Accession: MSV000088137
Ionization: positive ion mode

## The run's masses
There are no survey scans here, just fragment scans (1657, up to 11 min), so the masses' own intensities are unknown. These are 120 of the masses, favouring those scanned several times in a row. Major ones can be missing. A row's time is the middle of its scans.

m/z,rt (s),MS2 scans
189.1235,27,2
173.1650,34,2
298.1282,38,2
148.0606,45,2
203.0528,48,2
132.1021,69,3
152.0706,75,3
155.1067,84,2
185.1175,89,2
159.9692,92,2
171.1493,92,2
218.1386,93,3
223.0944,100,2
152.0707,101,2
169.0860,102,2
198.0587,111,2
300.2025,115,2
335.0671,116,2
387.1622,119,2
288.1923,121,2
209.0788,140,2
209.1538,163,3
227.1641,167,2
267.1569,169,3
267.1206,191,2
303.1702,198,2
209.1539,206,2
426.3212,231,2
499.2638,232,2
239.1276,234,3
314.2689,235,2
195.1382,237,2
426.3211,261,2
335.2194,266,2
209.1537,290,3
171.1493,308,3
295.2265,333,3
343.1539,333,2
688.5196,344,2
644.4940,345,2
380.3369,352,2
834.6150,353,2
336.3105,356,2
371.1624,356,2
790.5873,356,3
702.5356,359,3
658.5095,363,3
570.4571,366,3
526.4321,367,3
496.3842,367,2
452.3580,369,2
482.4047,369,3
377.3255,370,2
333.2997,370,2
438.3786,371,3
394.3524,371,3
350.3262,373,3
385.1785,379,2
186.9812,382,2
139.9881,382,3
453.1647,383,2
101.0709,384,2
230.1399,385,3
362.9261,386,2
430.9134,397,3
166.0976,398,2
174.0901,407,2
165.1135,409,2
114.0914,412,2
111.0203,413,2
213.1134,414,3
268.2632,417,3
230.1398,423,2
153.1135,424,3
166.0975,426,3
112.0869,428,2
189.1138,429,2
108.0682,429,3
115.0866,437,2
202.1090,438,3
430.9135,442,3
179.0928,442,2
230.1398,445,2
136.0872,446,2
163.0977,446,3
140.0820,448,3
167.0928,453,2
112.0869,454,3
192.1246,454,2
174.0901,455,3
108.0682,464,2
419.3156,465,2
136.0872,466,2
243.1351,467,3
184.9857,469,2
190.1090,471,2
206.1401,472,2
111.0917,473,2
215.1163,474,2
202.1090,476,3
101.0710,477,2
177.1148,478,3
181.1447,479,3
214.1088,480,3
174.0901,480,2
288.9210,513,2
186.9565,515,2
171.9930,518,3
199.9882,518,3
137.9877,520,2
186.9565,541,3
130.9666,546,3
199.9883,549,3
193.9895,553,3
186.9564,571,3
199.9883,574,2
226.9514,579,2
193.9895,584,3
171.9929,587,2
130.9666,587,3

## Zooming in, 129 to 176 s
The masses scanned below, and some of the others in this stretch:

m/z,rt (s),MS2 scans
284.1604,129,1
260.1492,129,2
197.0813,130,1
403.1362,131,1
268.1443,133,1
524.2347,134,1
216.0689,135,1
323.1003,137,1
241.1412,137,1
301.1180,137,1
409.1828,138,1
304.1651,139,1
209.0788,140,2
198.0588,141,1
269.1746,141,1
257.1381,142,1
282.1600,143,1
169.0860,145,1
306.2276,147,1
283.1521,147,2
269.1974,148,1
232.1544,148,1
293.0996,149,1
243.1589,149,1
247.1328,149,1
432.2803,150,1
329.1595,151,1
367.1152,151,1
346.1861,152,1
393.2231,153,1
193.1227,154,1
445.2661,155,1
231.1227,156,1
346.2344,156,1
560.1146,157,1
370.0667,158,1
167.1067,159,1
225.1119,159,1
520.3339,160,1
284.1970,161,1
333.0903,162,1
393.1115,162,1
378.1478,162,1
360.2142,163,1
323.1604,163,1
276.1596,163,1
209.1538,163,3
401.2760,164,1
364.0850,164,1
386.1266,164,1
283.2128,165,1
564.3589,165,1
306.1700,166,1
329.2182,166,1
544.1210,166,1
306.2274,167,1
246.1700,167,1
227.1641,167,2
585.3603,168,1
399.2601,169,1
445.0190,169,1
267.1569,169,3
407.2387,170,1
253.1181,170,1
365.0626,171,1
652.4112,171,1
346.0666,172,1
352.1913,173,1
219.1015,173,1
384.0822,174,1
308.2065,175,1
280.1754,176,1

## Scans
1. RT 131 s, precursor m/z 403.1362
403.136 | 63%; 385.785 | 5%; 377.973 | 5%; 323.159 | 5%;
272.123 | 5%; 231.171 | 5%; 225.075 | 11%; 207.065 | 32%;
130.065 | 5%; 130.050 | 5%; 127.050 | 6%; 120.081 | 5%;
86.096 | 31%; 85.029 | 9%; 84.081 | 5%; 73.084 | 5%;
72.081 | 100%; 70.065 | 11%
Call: Candidate ion formulas, none certain: C17H19N6O6+, score 0.49. Small ions: 130.050 C5H8NO3+, 127.050 C5H7N2O2+, 86.096 C5H12N+, 85.029 C4H5O2+, 72.081 C4H10N+, 70.065 C4H8N+.

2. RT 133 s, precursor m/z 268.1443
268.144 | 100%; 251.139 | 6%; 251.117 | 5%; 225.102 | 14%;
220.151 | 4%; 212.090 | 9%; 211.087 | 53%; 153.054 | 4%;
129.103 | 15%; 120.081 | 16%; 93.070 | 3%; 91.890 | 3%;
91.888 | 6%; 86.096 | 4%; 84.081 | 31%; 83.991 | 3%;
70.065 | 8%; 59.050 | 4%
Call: C16H18N3O+; most likely C16H17N3O as [M+H]+. No structure assigned. (p = 0.77).
Chance of each structure for C16H17N3O [M+H]+:
  Oc1cnc2c(c1)Cc1ccccc1C1CNCCN21 (in silico): 0.05
  Oc1ccc2c(c1)Cc1cccnc1N1CCNCC21 (in silico): 0.05
  Oc1ccc2c(c1)C1CNCCN1c1ncccc1C2 (in silico): 0.04
  other: 0.86
Peak formulas, by exact mass:
  59.050 C3H7O+
  70.065 C4H8N+ loss of C12H10N2O
  84.081 C5H10N+ loss of C11H8N2O
  86.096 C5H12N+ loss of C11H6N2O
  93.070 C7H9+ loss of C9H9N3O
  120.081 C8H10N+ loss of C8H8N2O
  129.103 C6H13N2O+ loss of C10H5N
  211.087 C13H11N2O+ loss of C3H7N
  225.102 C14H13N2O+ loss of C2H5N
  251.117 C16H15N2O+ loss of NH3
  268.144 C16H18N3O+ precursor

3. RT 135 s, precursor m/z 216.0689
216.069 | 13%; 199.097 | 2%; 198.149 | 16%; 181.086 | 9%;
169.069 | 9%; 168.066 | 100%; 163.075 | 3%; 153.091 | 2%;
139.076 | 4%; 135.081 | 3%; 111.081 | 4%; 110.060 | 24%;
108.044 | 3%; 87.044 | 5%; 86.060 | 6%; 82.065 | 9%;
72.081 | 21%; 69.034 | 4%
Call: C9H14NO3S+; most likely C9H13NO3S as [M+H]+. No structure assigned. (p = 0.80).
Peak formulas, by exact mass:
  69.034 C4H5O+ loss of C5H9NO2S
  72.081 C4H10N+ loss of C5H4O3S
  82.065 C5H8N+ loss of C4H6O3S
  86.060 C4H8NO+ loss of C5H6O2S
  87.044 C4H7O2+ loss of C5H7NOS
  110.060 C6H8NO+ loss of C3H6O2S
  111.081 C7H11O+ loss of C2H3NO2S
  168.066 C8H10NO3+ loss of CH4S
  216.069 C9H14NO3S+ precursor

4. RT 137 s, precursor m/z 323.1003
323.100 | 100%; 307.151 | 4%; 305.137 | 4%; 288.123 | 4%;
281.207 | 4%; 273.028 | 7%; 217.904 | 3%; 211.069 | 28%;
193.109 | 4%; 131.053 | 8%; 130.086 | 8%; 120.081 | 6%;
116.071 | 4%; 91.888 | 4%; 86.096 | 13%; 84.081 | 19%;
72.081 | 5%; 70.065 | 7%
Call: The ion is C16H16N2NaO4+. This ion alone may not settle the call.

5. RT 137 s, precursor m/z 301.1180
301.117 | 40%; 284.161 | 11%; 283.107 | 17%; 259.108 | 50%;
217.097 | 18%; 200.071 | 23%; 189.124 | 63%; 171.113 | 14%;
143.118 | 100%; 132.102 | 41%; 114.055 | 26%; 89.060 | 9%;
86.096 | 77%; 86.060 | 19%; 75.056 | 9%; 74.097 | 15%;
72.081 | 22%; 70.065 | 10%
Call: C16H17N2O4+; most likely C16H16N2O4 as [M+H]+. No structure assigned.

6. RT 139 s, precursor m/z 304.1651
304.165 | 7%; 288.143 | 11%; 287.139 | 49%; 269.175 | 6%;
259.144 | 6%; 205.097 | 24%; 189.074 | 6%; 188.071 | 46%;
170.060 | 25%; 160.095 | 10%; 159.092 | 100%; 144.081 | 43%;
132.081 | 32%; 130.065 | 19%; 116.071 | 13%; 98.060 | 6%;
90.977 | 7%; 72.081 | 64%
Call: Likely Val-trp, CC(C)C(N)C(=O)NC(Cc1c[nH]c2ccccc12)C(=O)O or a close isomer (C16H21N3O3, [M+H]+). (p = 0.73). Likely class: Carboxylic acids and derivatives.
Peak formulas, by exact mass:
  72.081 C4H10N+
  98.060 C5H8NO+
  116.071 C5H10NO2+ loss of C11H12N2O
  130.065 C9H8N+ loss of C7H14N2O3
  132.081 C9H10N+ loss of C7H12N2O3
  144.081 C10H10N+ loss of C6H12N2O3
  159.092 C10H11N2+ loss of C6H11NO3
  170.060 C11H8NO+ loss of C5H14N2O2
  188.071 C11H10NO2+ loss of C5H12N2O
  205.097 C11H13N2O2+ loss of C5H9NO
  259.144 C15H19N2O2+ loss of CH3NO
  287.139 C16H19N2O3+ loss of NH3
  304.165 C16H22N3O3+ precursor

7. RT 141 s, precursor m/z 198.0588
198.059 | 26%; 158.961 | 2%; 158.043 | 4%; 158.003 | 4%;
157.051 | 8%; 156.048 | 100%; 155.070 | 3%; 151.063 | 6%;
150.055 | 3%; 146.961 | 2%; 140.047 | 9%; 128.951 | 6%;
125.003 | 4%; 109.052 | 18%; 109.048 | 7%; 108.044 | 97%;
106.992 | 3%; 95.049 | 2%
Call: Best ion formula, uncertain: C9H12NO2S+. (p = 0.89).
Peak formulas, by exact mass:
  108.044 C6H6NO+ loss of C3H6OS
  109.052 C6H7NO+•
  156.048 C7H10NOS+ loss of C2H2O
  198.059 C9H12NO2S+ precursor

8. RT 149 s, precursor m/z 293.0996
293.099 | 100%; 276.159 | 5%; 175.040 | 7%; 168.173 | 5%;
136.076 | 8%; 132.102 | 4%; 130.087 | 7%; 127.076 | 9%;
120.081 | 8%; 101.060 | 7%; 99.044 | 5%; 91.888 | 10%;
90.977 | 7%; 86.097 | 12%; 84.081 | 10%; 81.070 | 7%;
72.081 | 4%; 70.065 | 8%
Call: Small ions: 136.076 C8H10NO+, 132.102 C6H14NO2+, 130.087 C6H12NO2+, 127.076 C7H11O2+, 120.081 C8H10N+, 101.060 C5H9O2+, 99.044 C5H7O2+, 86.097 C5H12N+, 84.081 C5H10N+, 81.070 C6H9+, 72.081 C4H10N+, 70.065 C4H8N+.

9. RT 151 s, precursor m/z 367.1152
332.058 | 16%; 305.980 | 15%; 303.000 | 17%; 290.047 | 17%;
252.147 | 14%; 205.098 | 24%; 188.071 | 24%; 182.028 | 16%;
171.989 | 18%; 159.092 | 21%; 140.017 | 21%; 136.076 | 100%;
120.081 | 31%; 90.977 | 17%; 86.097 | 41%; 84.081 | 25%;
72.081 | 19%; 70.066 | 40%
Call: Small ions: 159.092 C10H11N2+, 136.076 C8H10NO+, 120.081 C8H10N+, 86.097 C5H12N+, 84.081 C5H10N+, 72.081 C4H10N+, 70.066 C4H8N+.

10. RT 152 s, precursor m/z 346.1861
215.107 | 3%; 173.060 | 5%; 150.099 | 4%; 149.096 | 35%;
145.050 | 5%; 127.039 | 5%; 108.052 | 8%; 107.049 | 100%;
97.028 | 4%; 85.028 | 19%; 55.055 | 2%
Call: Likely Rhododendrin, CC(CCc1ccc(O)cc1)OC1OC(CO)C(O)C(O)C1O or a close isomer (C16H24O7, [M+NH4]+). (p = 0.70).
Peak formulas, by exact mass:
  85.028 C4H5O2+
  107.049 C7H7O+
  127.039 C6H7O3+
  145.050 C6H9O4+
  149.096 C10H13O+ loss of C6H15NO6
  173.060 C11H9O2+

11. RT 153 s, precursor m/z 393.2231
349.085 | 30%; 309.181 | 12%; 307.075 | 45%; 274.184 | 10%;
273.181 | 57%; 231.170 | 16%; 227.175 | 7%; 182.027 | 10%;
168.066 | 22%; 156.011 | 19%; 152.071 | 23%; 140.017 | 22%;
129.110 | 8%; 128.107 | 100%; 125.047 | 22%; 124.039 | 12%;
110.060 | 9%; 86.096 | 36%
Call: C17H33N2O8+; most likely C17H32N2O8 as [M+H]+. No structure assigned. (p = 0.82). Likely class: Carboxylic acids and derivatives. This scan alone may not settle the call.
Peak formulas, by exact mass:
  86.096 C5H12N+
  110.060 C6H8NO+
  124.039 C6H6NO2+
  125.047 C6H7NO2+•
  128.107 C7H14NO+
  152.071 C8H10NO2+
  168.066 C8H10NO3+
  227.175 C12H23N2O2+ loss of C5H10O6
  231.170 C11H23N2O3+ loss of C6H10O5
  273.181 C13H25N2O4+ loss of C4H8O4
  309.181 C16H25N2O4+

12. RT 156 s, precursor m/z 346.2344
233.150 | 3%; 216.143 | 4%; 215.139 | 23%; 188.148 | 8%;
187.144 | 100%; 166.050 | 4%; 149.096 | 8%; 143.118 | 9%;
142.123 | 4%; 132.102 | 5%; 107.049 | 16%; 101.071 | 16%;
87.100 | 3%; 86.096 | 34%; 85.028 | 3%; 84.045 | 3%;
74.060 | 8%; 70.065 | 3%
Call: Tentatively Thr-Leu-Ile, CCC(C)C(NC(=O)C(CC(C)C)NC(=O)C(N)C(C)O)C(=O)O or a related isomer (C16H31N3O5, [M+H]+). (p = 0.50). Likely class: Polypeptides.
Peak formulas, by exact mass:
  74.060 C3H8NO+
  86.096 C5H12N+
  101.071 C4H9N2O+
  107.049 C7H7O+
  132.102 C6H14NO2+
  143.118 C7H15N2O+
  149.096 C10H13O+
  187.144 C9H19N2O2+ loss of C7H13NO3
  215.139 C10H19N2O3+ loss of C6H13NO2

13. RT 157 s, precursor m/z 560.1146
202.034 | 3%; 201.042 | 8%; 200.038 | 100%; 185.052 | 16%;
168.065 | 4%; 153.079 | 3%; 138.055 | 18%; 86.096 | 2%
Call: Best ion formula, uncertain: C22H24F2N3O10S+. (p = 0.75).
Peak formulas, by exact mass:
  185.052 C8H7F2N2O+

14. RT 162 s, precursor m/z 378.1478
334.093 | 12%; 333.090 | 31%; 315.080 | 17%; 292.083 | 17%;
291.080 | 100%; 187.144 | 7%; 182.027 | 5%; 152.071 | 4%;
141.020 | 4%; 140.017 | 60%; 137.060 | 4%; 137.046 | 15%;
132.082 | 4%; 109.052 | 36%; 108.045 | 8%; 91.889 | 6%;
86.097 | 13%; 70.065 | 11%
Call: Candidate ion formulas, none certain: C18H24N3O4S+, score 0.53. If right, neutral C18H23N3O4S, [M+H]+. Under C18H24N3O4S+: fragment formulas: 333.090 C16H17N2O4S+, 315.080 C16H15N2O3S+, 291.080 C14H15N2O3S+, 187.144 C9H19N2O2+, 182.027 C8H8NO2S+, 152.071 C8H10NO2+, 140.017 C6H6NOS+, 108.045 C6H6NO+, 86.097 C5H12N+, 70.065 C4H8N+. Neutral losses: C2H7N to 333.090.

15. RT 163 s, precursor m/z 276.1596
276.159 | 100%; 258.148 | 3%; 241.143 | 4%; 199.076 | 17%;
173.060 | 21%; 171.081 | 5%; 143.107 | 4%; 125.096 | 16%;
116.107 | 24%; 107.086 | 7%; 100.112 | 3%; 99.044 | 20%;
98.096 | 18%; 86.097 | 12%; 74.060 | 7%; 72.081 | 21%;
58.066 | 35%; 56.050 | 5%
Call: Tentatively 4-Hydroxypropranolol, CC(C)NCC(O)COc1ccc(O)c2ccccc12 (C16H21NO3, [M+H]+). (p = 0.68).
Chance of each structure for C16H21NO3 [M+H]+:
  4-Hydroxypropranolol, CC(C)NCC(O)COc1ccc(O)c2ccccc12: 0.68
  other: 0.32
Peak formulas, by exact mass:
  56.050 C3H6N+
  58.066 C3H8N+
  72.081 C4H10N+
  74.060 C3H8NO+
  86.097 C5H12N+ loss of C11H10O3
  98.096 C6H12N+ loss of C10H10O3
  99.044 C5H7O2+ loss of C11H15NO
  100.112 C6H14N+ loss of C10H8O3
  107.086 C8H11+ loss of C8H11NO3
  116.107 C6H14NO+ loss of C10H8O2
  125.096 C8H13O+ loss of C8H9NO2
  143.107 C8H15O2+ loss of C8H7NO
  171.081 C12H11O+ loss of C4H11NO2
  173.060 C11H9O2+ loss of C5H13NO
  199.076 C13H11O2+
  258.148 C16H20NO2+ loss of H2O
  276.159 C16H22NO3+ precursor

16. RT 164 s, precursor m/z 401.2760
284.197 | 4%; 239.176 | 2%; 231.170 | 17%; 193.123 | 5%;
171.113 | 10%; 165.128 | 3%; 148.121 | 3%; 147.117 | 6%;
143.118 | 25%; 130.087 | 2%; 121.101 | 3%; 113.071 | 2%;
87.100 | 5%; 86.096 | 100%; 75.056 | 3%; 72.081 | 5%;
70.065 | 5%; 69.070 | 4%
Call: C19H37N4O5+; most likely C19H36N4O5 as [M+H]+. No structure assigned. (p = 0.97).
Peak formulas, by exact mass:
  70.065 C4H8N+
  72.081 C4H10N+
  86.096 C5H12N+
  143.118 C7H15N2O+
  147.117 C11H15+
  171.113 C8H15N2O2+
  193.123 C12H17O2+
  231.170 C11H23N2O3+ loss of C8H14N2O2
  284.197 C14H26N3O3+ loss of C5H11NO2

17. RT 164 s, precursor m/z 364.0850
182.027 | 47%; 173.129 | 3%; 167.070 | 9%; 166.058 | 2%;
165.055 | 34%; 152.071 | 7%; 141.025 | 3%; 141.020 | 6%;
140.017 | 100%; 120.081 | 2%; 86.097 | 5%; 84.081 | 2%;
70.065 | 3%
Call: C17H18NO6S+; most likely C17H17NO6S as [M+H]+. No structure assigned. (p = 0.96).
Peak formulas, by exact mass:
  86.097 C5H12N+
  140.017 C6H6NOS+
  152.071 C8H10NO2+
  165.055 C9H9O3+ loss of C8H9NO3S
  167.070 C9H11O3+ loss of C8H7NO3S
  182.027 C8H8NO2S+ loss of C9H10O4

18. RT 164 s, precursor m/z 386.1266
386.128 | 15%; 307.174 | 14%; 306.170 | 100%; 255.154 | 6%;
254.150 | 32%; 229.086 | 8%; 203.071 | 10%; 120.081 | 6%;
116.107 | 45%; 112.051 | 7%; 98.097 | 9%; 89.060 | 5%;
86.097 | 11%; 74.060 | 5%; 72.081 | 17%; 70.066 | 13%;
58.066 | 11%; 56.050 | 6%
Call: C17H24NO7S+; most likely C17H23NO7S as [M+H]+. No structure assigned. (p = 0.94).
Peak formulas, by exact mass:
  56.050 C3H6N+
  58.066 C3H8N+
  70.066 C4H8N+
  72.081 C4H10N+
  74.060 C3H8NO+
  86.097 C5H12N+
  89.060 C4H9O2+
  98.097 C6H12N+
  116.107 C6H14NO+
  120.081 C8H10N+
  203.071 C12H11O3+ loss of C5H13NO4S
  229.086 C14H13O3+
  306.170 C17H24NO4+ loss of SO3
  386.128 C17H24NO7S+ precursor

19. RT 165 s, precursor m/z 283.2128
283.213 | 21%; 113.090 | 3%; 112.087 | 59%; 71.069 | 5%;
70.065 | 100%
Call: C14H27N4O2+ fits the precursor's mass; [M+H]+ of C14H26N4O2. Structure not assigned.
Peak formulas, by exact mass:
  70.065 C4H8N+
  112.087 C5H10N3+ loss of C9H17NO2
  283.213 C14H27N4O2+ precursor

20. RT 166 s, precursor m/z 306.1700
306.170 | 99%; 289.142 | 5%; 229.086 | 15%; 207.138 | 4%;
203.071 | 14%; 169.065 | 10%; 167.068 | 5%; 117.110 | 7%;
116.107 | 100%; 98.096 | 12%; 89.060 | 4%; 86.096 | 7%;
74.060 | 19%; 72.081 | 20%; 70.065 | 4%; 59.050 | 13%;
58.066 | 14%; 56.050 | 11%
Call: C17H24NO4+; most likely C17H23NO4 as [M+H]+. No structure assigned. (p = 0.99).
Peak formulas, by exact mass:
  56.050 C3H6N+
  58.066 C3H8N+
  59.050 C3H7O+
  72.081 C4H10N+
  74.060 C3H8NO+
  86.096 C5H12N+
  98.096 C6H12N+
  116.107 C6H14NO+ loss of C11H10O3
  203.071 C12H11O3+ loss of C5H13NO
  229.086 C14H13O3+
  306.170 C17H24NO4+ precursor

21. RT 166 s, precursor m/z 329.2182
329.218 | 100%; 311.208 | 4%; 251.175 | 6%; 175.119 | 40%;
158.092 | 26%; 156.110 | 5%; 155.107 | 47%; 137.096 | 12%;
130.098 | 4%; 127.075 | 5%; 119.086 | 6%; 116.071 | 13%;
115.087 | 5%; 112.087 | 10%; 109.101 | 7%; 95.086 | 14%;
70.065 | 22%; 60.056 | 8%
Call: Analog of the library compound (CCCC=CC(=O)NC(CCCNC(=N)N)C(=O)O); mass difference +58.0419, +C3H6O. Formula C15H28N4O4, [M+H]+. The scaffold is a hypothesis.
Peak formulas, by exact mass:
  70.065 C4H8N+
  112.087 C5H10N3+
  115.087 C5H11N2O+
  116.071 C5H10NO2+
  130.098 C5H12N3O+ loss of C10H17NO3
  137.096 C9H13O+ loss of C6H16N4O3
  155.107 C9H15O2+ loss of C6H14N4O2
  158.092 C6H12N3O2+ loss of C9H17NO2
  175.119 C6H15N4O2+ loss of C9H14O2
  251.175 C14H23N2O2+ loss of CH6N2O2
  311.208 C15H27N4O3+ loss of H2O
  329.218 C15H29N4O4+ precursor

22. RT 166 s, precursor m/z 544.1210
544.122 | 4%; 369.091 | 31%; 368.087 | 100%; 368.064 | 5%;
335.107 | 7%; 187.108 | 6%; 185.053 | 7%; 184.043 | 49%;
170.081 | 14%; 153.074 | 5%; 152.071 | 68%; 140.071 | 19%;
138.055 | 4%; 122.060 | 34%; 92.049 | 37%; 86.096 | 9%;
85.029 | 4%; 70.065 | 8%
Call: Small ions: 170.081 C8H12NO3+, 152.071 C8H10NO2+, 140.071 C7H10NO2+, 122.060 C7H8NO+, 92.049 C6H6N+, 86.096 C5H12N+, 70.065 C4H8N+.

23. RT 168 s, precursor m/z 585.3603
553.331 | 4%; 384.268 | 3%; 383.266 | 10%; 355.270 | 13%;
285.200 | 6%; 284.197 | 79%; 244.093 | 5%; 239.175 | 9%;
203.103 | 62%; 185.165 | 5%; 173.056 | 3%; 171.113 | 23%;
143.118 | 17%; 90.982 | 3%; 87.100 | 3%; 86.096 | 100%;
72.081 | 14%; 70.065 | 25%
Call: C27H49N6O8+; most likely C27H48N6O8 as [M+H]+. No structure assigned. (p = 0.99).
Peak formulas, by exact mass:
  70.065 C4H8N+
  72.081 C4H10N+
  86.096 C5H12N+
  143.118 C7H15N2O+
  171.113 C8H15N2O2+
  185.165 C10H21N2O+
  203.103 C8H15N2O4+
  239.175 C13H23N2O2+
  244.093 C9H14N3O5+
  284.197 C14H26N3O3+
  355.270 C18H35N4O3+
  383.266 C19H35N4O4+

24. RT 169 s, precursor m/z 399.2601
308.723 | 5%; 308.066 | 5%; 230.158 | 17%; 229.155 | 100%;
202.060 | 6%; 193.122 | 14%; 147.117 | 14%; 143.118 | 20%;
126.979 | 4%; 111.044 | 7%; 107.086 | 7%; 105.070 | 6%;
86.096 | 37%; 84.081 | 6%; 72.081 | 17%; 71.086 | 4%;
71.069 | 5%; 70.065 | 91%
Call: Tentatively CCC(C)C(NC(=O)C1CCCN1C(=O)C(NC(=O)C(C)N)C(C)C)C(=O)O or a related isomer (C19H34N4O5, [M+H]+). (p = 0.52).
Chance of each structure for C19H34N4O5 [M+H]+:
  CCC(C)C(NC(=O)C1CCCN1C(=O)C(NC(=O)C(C)N)C(C)C)C(=O)O: 0.36
  CC(C)CC(NC(=O)C1CCCN1C(=O)C(NC(=O)C(C)N)C(C)C)C(=O)O (in silico): 0.03
  other: 0.61
Peak formulas, by exact mass:
  70.065 C4H8N+
  71.086 C5H11+
  72.081 C4H10N+
  84.081 C5H10N+
  86.096 C5H12N+
  105.070 C8H9+
  107.086 C8H11+
  111.044 C6H7O2+
  143.118 C7H15N2O+
  147.117 C11H15+
  193.122 C12H17O2+
  229.155 C11H21N2O3+ loss of C8H14N2O2

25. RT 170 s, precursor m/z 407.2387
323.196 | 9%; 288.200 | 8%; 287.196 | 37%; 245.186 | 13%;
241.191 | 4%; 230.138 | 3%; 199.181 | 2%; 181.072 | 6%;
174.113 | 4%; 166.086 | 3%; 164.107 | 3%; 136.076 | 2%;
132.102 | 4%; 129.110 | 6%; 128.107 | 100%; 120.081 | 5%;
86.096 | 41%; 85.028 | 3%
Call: Candidate ion formulas, none certain: C18H35N2O8+, score 0.57. Under C18H35N2O8+: fragments: 323.196 C17H27N2O4+, 287.196 C14H27N2O4+, 245.186 C12H25N2O3+, 128.107 C7H14NO+, 120.081 C8H10N+, 86.096 C5H12N+. Neutral losses: C6H10O5 to 245.186.

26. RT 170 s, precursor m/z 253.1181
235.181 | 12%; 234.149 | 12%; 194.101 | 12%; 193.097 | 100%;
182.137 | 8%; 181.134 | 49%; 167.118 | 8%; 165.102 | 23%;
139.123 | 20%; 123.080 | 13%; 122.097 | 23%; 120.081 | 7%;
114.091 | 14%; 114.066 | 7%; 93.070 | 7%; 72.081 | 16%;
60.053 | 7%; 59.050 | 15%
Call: C12H17N2O4+; most likely C12H16N2O4 as [M+H]+. No structure assigned. (p = 0.94).
Chance of each structure for C12H16N2O4 [M+H]+:
  CC(=O)NCCCCn1c(C=O)ccc1C(=O)O (in silico): 0.22
  other: 0.78
Peak formulas, by exact mass:
  59.050 C3H7O+ loss of C9H10N2O3
  72.081 C4H10N+ loss of C8H7NO4
  93.070 C7H9+ loss of C5H8N2O4
  114.091 C6H12NO+ loss of C6H5NO3
  120.081 C8H10N+ loss of C4H7NO4
  122.097 C8H12N+ loss of C4H5NO4
  123.080 C8H11O+ loss of C4H6N2O3
  139.123 C8H15N2+ loss of C4H2O4
  165.102 C9H13N2O+ loss of C3H4O3
  167.118 C9H15N2O+ loss of C3H2O3
  181.134 C10H17N2O+ loss of C2O3
  193.097 C10H13N2O2+ loss of C2H4O2

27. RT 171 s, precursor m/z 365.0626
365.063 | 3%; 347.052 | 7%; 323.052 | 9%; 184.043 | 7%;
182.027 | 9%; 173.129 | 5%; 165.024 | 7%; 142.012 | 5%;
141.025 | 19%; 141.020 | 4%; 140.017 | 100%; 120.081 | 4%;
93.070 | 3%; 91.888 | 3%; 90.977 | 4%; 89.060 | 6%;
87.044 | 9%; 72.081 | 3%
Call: C16H17N2O4S2+; most likely C16H16N2O4S2 as [M+H]+. No structure assigned. (p = 0.89). Likely class: Benzene and substituted derivatives.
Peak formulas, by exact mass:
  87.044 C4H7O2+
  140.017 C6H6NOS+
  141.025 C6H7NOS+•
  182.027 C8H8NO2S+ loss of C8H9NO2S
  184.043 C8H10NO2S+ loss of C8H7NO2S
  323.052 C14H15N2O3S2+ loss of C2H2O
  347.052 C16H15N2O3S2+ loss of H2O
  365.063 C16H17N2O4S2+ precursor

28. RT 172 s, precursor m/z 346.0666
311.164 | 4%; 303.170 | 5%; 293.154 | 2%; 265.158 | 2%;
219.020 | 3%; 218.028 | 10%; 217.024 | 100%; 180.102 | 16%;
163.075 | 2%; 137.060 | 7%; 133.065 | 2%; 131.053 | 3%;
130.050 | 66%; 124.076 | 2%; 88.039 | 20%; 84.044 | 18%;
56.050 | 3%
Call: Candidate ion formulas, none certain: C15H12N3O7+, score 0.51; C11H18NNaO8P+, score 0.10. If right, neutral C15H11N3O7, [M+H]+. Under C15H12N3O7+: assigned ions: 88.039 C3H6NO2+, 84.044 C4H6NO+. Neutral losses: C5H7NO3 to 217.024.

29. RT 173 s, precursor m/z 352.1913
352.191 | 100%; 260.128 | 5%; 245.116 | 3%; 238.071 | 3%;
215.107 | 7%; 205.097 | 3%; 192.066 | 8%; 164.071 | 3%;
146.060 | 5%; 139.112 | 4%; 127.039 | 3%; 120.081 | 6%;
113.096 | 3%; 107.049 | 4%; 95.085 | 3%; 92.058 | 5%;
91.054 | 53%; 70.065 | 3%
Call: The ion is C22H26NO3+. (p = 1.00).
Peak formulas, by exact mass:
  70.065 C4H8N+
  91.054 C7H7+
  95.085 C7H11+
  107.049 C7H7O+
  113.096 C7H13O+
  120.081 C8H10N+
  127.039 C6H7O3+
  139.112 C9H15O+
  146.060 C9H8NO+
  164.071 C9H10NO2+ loss of C13H16O
  192.066 C10H10NO3+ loss of C12H16
  215.107 C14H15O2+ loss of C8H11NO
  260.128 C15H18NO3+ loss of C7H8
  352.191 C22H26NO3+ precursor

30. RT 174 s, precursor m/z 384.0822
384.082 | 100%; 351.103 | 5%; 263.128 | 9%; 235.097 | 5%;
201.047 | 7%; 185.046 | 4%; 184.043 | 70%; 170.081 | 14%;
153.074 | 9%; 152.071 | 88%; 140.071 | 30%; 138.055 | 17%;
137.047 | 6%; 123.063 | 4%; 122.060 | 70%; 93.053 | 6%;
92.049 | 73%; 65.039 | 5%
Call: C16H16F2N3O4S+; most likely C16H15F2N3O4S as [M+H]+. No structure assigned. (p = 0.91).
Chance of each structure for C16H15F2N3O4S [M+H]+:
  COc1ccnc(CSn2cnc3c2CCC2=C3OC(F)(F)O2)c1OC: 0.16
  COc1ccnc(CSc2nc3cc(OC(F)F)c(O)cc3[nH]2)c1OC (in silico): 0.09
  Pantoprazole, COc1ccnc(CS(=O)c2nc3cc(OC(F)F)ccc3[nH]2)c1OC: 0.04
  other: 0.71
Peak formulas, by exact mass:
  92.049 C6H6N+
  122.060 C7H8NO+
  138.055 C7H8NO2+
  152.071 C8H10NO2+
  184.043 C8H10NO2S+
  235.097 C13H15O4+ loss of C3HF2N3S
  384.082 C16H16F2N3O4S+ precursor

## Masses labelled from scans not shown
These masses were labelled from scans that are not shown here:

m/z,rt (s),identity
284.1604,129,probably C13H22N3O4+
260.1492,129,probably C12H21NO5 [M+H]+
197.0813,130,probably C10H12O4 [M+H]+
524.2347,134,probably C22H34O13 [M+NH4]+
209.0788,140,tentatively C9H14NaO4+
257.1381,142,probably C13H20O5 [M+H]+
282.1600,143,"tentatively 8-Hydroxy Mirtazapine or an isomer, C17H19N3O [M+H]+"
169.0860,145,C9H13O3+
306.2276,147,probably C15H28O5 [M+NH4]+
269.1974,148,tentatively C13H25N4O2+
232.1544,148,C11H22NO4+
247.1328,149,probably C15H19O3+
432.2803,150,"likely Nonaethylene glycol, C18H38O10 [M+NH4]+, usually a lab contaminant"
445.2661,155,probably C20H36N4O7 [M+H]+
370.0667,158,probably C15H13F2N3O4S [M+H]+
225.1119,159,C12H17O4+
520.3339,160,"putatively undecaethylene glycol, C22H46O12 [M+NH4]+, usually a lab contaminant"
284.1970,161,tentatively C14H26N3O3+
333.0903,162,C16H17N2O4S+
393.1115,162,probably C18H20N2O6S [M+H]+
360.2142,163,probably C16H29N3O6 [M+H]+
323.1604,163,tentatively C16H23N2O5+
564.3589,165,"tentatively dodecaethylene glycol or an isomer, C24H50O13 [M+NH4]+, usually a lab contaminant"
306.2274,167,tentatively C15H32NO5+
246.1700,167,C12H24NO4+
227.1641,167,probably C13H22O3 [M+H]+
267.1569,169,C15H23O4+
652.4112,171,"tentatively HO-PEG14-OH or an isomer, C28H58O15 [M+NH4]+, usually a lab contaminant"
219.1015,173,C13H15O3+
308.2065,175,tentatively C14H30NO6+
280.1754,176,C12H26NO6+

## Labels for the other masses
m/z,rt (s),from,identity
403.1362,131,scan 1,not assigned
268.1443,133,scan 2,probably C16H17N3O [M+H]+
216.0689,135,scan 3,probably C9H13NO3S [M+H]+
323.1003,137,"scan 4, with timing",probably [M+Na]+ of the molecule that gives 301.1180 (C16H16N2O4)
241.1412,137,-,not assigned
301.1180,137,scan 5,probably C16H16N2O4 [M+H]+
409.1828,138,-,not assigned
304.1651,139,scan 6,"likely Val-trp or an isomer, C16H21N3O3 [M+H]+"
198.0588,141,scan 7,tentatively C9H12NO2S+
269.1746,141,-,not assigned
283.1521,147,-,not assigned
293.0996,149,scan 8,not assigned
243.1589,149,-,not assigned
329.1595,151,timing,probably [M+H]+ of the molecule that gives 346.1861 (likely Rhododendrin or an isomer)
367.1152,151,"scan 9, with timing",probably [M+K]+ of the molecule that gives 346.1861 (likely Rhododendrin or an isomer)
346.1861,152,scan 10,"likely Rhododendrin or an isomer, C16H24O7 [M+NH4]+"
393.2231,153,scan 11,probably C17H32N2O8 [M+H]+
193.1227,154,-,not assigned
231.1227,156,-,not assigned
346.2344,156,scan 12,"tentatively Thr-Leu-Ile or an isomer, C16H31N3O5 [M+H]+"
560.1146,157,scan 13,tentatively C22H24F2N3O10S+
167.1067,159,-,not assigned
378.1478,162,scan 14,not assigned
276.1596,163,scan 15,"tentatively 4-Hydroxypropranolol, C16H21NO3 [M+H]+"
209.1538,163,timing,probably [M+H-H2O]+ of the molecule that gives 227.1641 (C13H22O3)
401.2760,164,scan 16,probably C19H36N4O5 [M+H]+
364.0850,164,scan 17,probably C17H17NO6S [M+H]+
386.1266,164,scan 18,probably C17H23NO7S [M+H]+
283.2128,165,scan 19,probably C14H26N4O2 [M+H]+
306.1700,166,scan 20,probably C17H23NO4 [M+H]+
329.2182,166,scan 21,probably C15H28N4O4 [M+H]+
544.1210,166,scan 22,not assigned
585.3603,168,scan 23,probably C27H48N6O8 [M+H]+
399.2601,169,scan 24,"tentatively CCC(C)C(NC(=O)C1CCCN1C(=O)C(NC(=O)C(C)N)C(C)C)C(=O)O or an isomer, C19H34N4O5 [M+H]+"
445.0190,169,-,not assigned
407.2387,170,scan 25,not assigned
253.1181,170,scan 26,probably C12H16N2O4 [M+H]+
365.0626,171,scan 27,probably C16H16N2O4S2 [M+H]+
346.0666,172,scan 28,not assigned
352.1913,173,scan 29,C22H26NO3+
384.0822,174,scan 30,probably C16H15F2N3O4S [M+H]+

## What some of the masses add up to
- At 137 s, 2 masses probably come from one molecule, C16H16N2O4: 301.1180 [M+H]+ and 323.1003 [M+Na]+.
- At 152 s, 3 masses probably come from one molecule, likely Rhododendrin or an isomer (C16H24O7): 346.1861 [M+NH4]+, 329.1595 [M+H]+ and 367.1152 [M+K]+.
- At 167 s, 2 masses probably come from one molecule, C13H22O3: 227.1641 [M+H]+ and 209.1538 [M+H-H2O]+.